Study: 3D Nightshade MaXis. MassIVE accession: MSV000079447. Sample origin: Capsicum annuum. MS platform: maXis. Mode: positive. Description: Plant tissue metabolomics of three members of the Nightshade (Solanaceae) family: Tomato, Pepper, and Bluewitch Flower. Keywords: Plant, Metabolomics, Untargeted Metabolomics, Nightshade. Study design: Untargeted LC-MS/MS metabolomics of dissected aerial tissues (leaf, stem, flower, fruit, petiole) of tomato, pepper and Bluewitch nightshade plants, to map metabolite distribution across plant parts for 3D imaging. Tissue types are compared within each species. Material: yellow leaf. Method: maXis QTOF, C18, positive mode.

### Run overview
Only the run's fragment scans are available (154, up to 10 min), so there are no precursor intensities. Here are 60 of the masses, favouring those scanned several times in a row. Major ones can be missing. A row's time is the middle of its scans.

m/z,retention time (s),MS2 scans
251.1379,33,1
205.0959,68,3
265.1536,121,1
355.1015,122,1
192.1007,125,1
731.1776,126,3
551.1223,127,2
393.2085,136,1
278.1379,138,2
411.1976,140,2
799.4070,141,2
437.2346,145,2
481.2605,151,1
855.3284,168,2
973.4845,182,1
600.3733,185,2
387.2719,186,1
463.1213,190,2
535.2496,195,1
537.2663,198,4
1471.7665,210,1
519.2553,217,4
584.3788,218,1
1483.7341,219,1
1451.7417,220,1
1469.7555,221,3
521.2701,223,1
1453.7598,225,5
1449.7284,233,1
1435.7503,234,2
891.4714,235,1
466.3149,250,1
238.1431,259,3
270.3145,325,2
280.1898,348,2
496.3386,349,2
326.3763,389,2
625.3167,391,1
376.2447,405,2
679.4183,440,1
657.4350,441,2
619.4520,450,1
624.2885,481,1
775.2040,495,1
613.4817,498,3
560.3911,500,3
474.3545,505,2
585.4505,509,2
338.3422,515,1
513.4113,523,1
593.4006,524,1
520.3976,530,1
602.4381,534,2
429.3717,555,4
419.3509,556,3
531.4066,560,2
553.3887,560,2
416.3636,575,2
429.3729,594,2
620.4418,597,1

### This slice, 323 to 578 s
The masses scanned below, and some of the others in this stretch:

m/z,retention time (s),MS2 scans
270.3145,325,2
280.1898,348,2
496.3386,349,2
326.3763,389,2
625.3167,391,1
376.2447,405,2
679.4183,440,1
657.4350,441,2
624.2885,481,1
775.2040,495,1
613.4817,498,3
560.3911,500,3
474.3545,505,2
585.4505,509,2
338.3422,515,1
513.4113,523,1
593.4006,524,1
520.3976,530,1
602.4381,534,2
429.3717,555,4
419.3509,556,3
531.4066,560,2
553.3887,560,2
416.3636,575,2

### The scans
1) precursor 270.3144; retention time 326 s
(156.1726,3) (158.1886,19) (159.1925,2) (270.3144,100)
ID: Ion formula C18H40N+; adduct and structure open. A better scan would help confirm this.

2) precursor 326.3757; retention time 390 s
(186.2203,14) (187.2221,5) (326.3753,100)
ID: Didecyl-dimethylammonium, CCCCCCCCCC[N+](C)(C)CCCCCCCCCC or a close isomer (C22H48N, [M]+). (p = 0.96). Likely class: Organonitrogen compounds.
Peak assignments:
186.2203 = C12H28N+
326.3753 = C22H48N+ precursor

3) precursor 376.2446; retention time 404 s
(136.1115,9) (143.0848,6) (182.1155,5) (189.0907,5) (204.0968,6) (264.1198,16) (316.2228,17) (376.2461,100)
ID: Likely formula C20H35NO4 ([M+Na]+, ion C20H35NNaO4+). (p = 0.71).
Peak assignments:
136.1115 = C9H14N+
143.0848 = C11H11+
182.1155 = C8H17NNaO2+
189.0907 = C12H13O2+
264.1198 = C12H19NNaO4+
316.2228 = C18H31NNaO2+ (C2H4O2 lost)
376.2461 = C20H35NNaO4+ precursor

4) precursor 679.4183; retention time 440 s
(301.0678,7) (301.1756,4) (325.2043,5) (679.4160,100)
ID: Best ion formula, uncertain: C39H60NaO8+. A better scan would help confirm this. (p = 0.73).
Ranked candidates for C39H60O8 [M+Na]+:
CC(C)(C)c1cc(CCC(=O)OCC(CO)(CO)COC(=O)CCc2cc(C(C)(C)C)c(O)c(C(C)(C)C)c2)cc(C(C)(C)C)c1O: 33%
something else: 67%
Peak assignments:
301.0678 = C14H14NaO6+
301.1756 = C17H26NaO3+
679.4160 = C39H60NaO8+ precursor

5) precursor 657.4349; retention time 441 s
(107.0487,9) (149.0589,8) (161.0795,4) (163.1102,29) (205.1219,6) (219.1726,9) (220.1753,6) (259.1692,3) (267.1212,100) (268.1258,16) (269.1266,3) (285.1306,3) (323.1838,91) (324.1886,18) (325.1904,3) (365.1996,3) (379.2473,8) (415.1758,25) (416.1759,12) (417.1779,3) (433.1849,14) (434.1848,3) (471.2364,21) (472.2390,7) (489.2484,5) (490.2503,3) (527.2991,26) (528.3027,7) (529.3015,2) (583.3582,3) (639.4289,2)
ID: Tentatively CC(C)(C)c1cc(CCC(=O)OCC(CO)(CO)COC(=O)CCc2cc(C(C)(C)C)c(O)c(C(C)(C)C)c2)cc(C(C)(C)C)c1O (C39H60O8, [M+H]+). (p = 0.65). Likely class: Benzene and substituted derivatives.
Ranked candidates for C39H60O8 [M+H]+:
CC(C)(C)c1cc(CCC(=O)OCC(CO)(CO)COC(=O)CCc2cc(C(C)(C)C)c(O)c(C(C)(C)C)c2)cc(C(C)(C)C)c1O: 65%
CC(C)(C)c1cc(CCC(=O)OCC(C)(COC(=O)CCc2cc(C(C)(C)C)c(O)c(C(C)(C)C)c2)C(O)O)cc(C(C)(C)C)c1O: 7%
something else: 28%
Peak assignments:
107.0487 = C7H7O+
149.0589 = C9H9O2+
205.1219 = C13H17O2+
219.1726 = C15H23O+
267.1212 = C14H19O5+
323.1838 = C18H27O5+
379.2473 = C22H35O5+
415.1758 = C23H27O7+
433.1849 = C23H29O8+
471.2364 = C27H35O7+
489.2484 = C27H37O8+
527.2991 = C31H43O7+

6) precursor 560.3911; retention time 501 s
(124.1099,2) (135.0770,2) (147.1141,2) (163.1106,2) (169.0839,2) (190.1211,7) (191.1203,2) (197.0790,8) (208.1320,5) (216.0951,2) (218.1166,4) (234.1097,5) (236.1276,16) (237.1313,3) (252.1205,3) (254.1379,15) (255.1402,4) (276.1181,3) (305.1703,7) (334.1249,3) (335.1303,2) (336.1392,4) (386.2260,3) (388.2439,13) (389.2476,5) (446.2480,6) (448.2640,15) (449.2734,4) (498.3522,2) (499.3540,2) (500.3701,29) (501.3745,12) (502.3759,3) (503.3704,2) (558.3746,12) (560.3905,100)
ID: Likely formula C31H55NO6 ([M+Na]+, ion C31H55NNaO6+). (p = 0.84).
Peak assignments:
124.1099 = C6H15NNa+
135.0770 = C7H12NaO+
169.0839 = C7H14NaO3+
197.0790 = C8H14NaO4+
234.1097 = C11H17NNaO3+
236.1276 = C13H18NO3+
252.1205 = C11H19NNaO4+
305.1703 = C16H26NaO4+
334.1249 = C15H21NNaO6+
336.1392 = C15H23NNaO6+
388.2439 = C21H35NNaO4+
446.2480 = C23H37NNaO6+
448.2640 = C23H39NNaO6+
498.3522 = C29H49NNaO4+ (C2H6O2 lost)
500.3701 = C29H51NNaO4+ (C2H4O2 lost)
560.3905 = C31H55NNaO6+ precursor

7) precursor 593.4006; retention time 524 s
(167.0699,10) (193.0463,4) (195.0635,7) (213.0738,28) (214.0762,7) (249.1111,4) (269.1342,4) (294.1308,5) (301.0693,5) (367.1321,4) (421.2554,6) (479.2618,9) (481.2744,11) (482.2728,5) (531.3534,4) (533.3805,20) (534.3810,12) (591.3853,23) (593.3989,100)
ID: Tentatively tris(2-ethylhexyl) 2-acetyloxypropane-1,2,3-tricarboxylate, CCCCC(CC)COC(=O)CC(CC(=O)OCC(CC)CCCC)(OC(C)=O)C(=O)OCC(CC)CCCC (C32H58O8, [M+Na]+). (p = 0.56). Likely class: Carboxylic acids and derivatives.
Ranked candidates for C32H58O8 [M+Na]+:
tris(2-ethylhexyl) 2-acetyloxypropane-1,2,3-tricarboxylate, CCCCC(CC)COC(=O)CC(CC(=O)OCC(CC)CCCC)(OC(C)=O)C(=O)OCC(CC)CCCC: 56%
CC(=O)OC(CC(=O)OCCCCCC(C)C)(CC(=O)OCCCCCC(C)C)C(=O)OCCCCCC(C)C: 6%
something else: 38%
Peak assignments:
167.0699 = C9H11O3+
193.0463 = C8H10NaO4+
213.0738 = C8H14NaO5+
421.2554 = C22H38NaO6+
479.2618 = C24H40NaO8+
481.2744 = C24H42NaO8+
533.3805 = C30H54NaO6+ (C2H4O2 lost)
593.3989 = C32H58NaO8+ precursor

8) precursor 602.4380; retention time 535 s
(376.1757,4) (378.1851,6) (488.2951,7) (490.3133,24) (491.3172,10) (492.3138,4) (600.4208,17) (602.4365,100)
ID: Best ion formula, uncertain: C34H61NNaO6+. A better scan would help confirm this.

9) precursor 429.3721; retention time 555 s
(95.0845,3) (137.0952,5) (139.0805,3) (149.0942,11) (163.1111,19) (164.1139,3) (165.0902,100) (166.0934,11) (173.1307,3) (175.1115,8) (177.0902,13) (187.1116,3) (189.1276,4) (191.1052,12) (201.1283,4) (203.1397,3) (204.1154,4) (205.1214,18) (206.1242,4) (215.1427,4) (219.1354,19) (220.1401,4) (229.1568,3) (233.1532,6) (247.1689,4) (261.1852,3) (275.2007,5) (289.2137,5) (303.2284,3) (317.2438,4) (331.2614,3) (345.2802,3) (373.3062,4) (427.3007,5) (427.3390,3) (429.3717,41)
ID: Likely formula C29H48O2 ([M+H]+, ion C29H49O2+). (p = 0.73). Likely class: Prenol lipids.
Ranked candidates for C29H48O2 [M+H]+:
Cc1c(C)c2c(c(C)c1O)CCC(C)(C=CCC(C)CCCC(C)CCCC(C)C)O2: 16%
something else: 84%
Peak assignments:
137.0952 = C9H13O+
163.1111 = C11H15O+
165.0902 = C10H13O2+
175.1115 = C12H15O+
177.0902 = C11H13O2+
191.1052 = C12H15O2+
201.1283 = C14H17O+
205.1214 = C13H17O2+
215.1427 = C15H19O+
233.1532 = C15H21O2+
275.2007 = C18H27O2+
289.2137 = C19H29O2+
429.3717 = C29H49O2+ precursor

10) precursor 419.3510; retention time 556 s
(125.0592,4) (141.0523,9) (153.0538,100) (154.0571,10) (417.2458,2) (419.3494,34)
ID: Likely formula C27H46O3 ([M+H]+, ion C27H47O3+). (p = 0.91).
Ranked candidates for C27H46O3 [M+H]+:
CCCCCCCCCCCCCCCCCCCCC1=CC(=O)C=C(OC)C1=O (in silico): 8%
COc1c(O)cc(O)cc1CCC(C)CCCC(C)CCCC(C)CCC=C(C)C: 4%
something else: 88%
Peak assignments:
153.0538 = C8H9O3+
419.3494 = C27H47O3+ precursor

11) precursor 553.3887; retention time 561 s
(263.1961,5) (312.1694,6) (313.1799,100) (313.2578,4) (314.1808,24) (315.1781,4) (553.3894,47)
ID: Likely formula C30H58O5S ([M+Na]+, ion C30H58NaO5S+). (p = 0.71).
Ranked candidates for C30H58O5S [M+Na]+:
Didodecyl 3,3'-sulphinylbispropionate, CCCCCCCCCCCCOC(=O)CC[S+]([O-])CCC(=O)OCCCCCCCCCCCC: 37%
something else: 63%
Peak assignments:
263.1961 = C15H28NaO2+
313.1799 = C15H30NaO3S+
313.2578 = C19H37OS+
553.3894 = C30H58NaO5S+ precursor

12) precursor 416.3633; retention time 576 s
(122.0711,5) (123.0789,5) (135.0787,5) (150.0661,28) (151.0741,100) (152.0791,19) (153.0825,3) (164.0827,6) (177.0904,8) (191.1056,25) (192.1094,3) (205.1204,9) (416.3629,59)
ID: Formula candidates: C26H46N3O+ 0.38.

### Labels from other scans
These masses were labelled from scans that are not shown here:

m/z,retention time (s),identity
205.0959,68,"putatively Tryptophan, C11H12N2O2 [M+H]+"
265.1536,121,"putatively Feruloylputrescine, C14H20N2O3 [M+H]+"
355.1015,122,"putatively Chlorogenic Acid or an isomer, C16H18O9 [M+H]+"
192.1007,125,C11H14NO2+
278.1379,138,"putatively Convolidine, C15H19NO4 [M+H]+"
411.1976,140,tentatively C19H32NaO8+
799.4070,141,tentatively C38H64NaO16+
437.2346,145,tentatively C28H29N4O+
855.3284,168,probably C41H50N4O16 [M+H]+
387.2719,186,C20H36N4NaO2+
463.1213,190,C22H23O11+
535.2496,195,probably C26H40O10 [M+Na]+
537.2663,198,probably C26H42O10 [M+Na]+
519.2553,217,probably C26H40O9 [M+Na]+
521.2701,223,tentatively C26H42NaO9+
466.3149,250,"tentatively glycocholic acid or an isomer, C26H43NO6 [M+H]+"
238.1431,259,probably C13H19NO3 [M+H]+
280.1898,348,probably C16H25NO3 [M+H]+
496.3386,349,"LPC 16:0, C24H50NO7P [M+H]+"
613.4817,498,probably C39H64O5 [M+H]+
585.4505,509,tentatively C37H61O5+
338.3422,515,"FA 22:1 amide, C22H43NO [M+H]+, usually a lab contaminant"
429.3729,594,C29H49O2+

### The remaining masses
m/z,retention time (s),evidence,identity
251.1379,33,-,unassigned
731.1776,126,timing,probably [2M+Na]+ of the molecule that gives 355.1015 (putatively Chlorogenic Acid or an isomer)
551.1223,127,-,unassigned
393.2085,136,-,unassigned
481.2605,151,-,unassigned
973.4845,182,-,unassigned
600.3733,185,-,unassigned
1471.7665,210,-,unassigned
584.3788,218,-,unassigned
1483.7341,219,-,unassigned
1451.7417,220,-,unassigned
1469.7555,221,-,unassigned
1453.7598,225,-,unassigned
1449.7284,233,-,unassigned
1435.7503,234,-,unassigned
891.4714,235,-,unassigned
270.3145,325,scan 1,probably C18H40N+
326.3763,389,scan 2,"Didecyl-dimethylammonium or an isomer, C22H48N [M]+, usually a lab contaminant"
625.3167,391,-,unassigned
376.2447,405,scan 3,probably C20H35NO4 [M+Na]+
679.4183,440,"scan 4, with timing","probably [M+Na]+ of the molecule that gives 657.4350 (C39H60O8), usually a lab contaminant"
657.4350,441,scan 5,"tentatively CC(C)(C)c1cc(CCC(=O)OCC(CO)(CO)COC(=O)CCc2cc(C(C)(C)C)c(O)c(C(C)(C)C)c2)cc(C(C)(C)C)c1O, C39H60O8 [M+H]+, usually a lab contaminant"
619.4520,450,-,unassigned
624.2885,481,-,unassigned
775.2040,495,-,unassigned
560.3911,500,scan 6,probably C31H55NO6 [M+Na]+
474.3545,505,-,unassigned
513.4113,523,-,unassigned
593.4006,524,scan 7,"tentatively tris(2-ethylhexyl) 2-acetyloxypropane-1,2,3-tricarboxylate, C32H58O8 [M+Na]+, usually a lab contaminant"
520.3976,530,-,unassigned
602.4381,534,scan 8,tentatively C34H61NNaO6+
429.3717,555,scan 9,probably C29H48O2 [M+H]+
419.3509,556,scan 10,probably C27H46O3 [M+H]+
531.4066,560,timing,probably [M+H]+ of the molecule that gives 553.3887 (C30H58O5S)
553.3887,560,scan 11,probably C30H58O5S [M+Na]+
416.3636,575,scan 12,unassigned
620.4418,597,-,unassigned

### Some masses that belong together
- At 122 s, 2 masses probably come from one molecule, putatively Chlorogenic Acid or an isomer (C16H18O9): 355.1015 [M+H]+ and 731.1776 [2M+Na]+.
- At 441 s, 2 masses probably come from one molecule, tentatively CC(C)(C)c1cc(CCC(=O)OCC(CO)(CO)COC(=O)CCc2cc(C(C)(C)C)c(O)c(C(C)(C)C)c2)cc(C(C)(C)C)c1O (C39H60O8), usually a lab contaminant: 657.4350 [M+H]+ and 679.4183 [M+Na]+.
- At 560 s, 2 masses probably come from one molecule, C30H58O5S: 553.3887 [M+Na]+ and 531.4066 [M+H]+.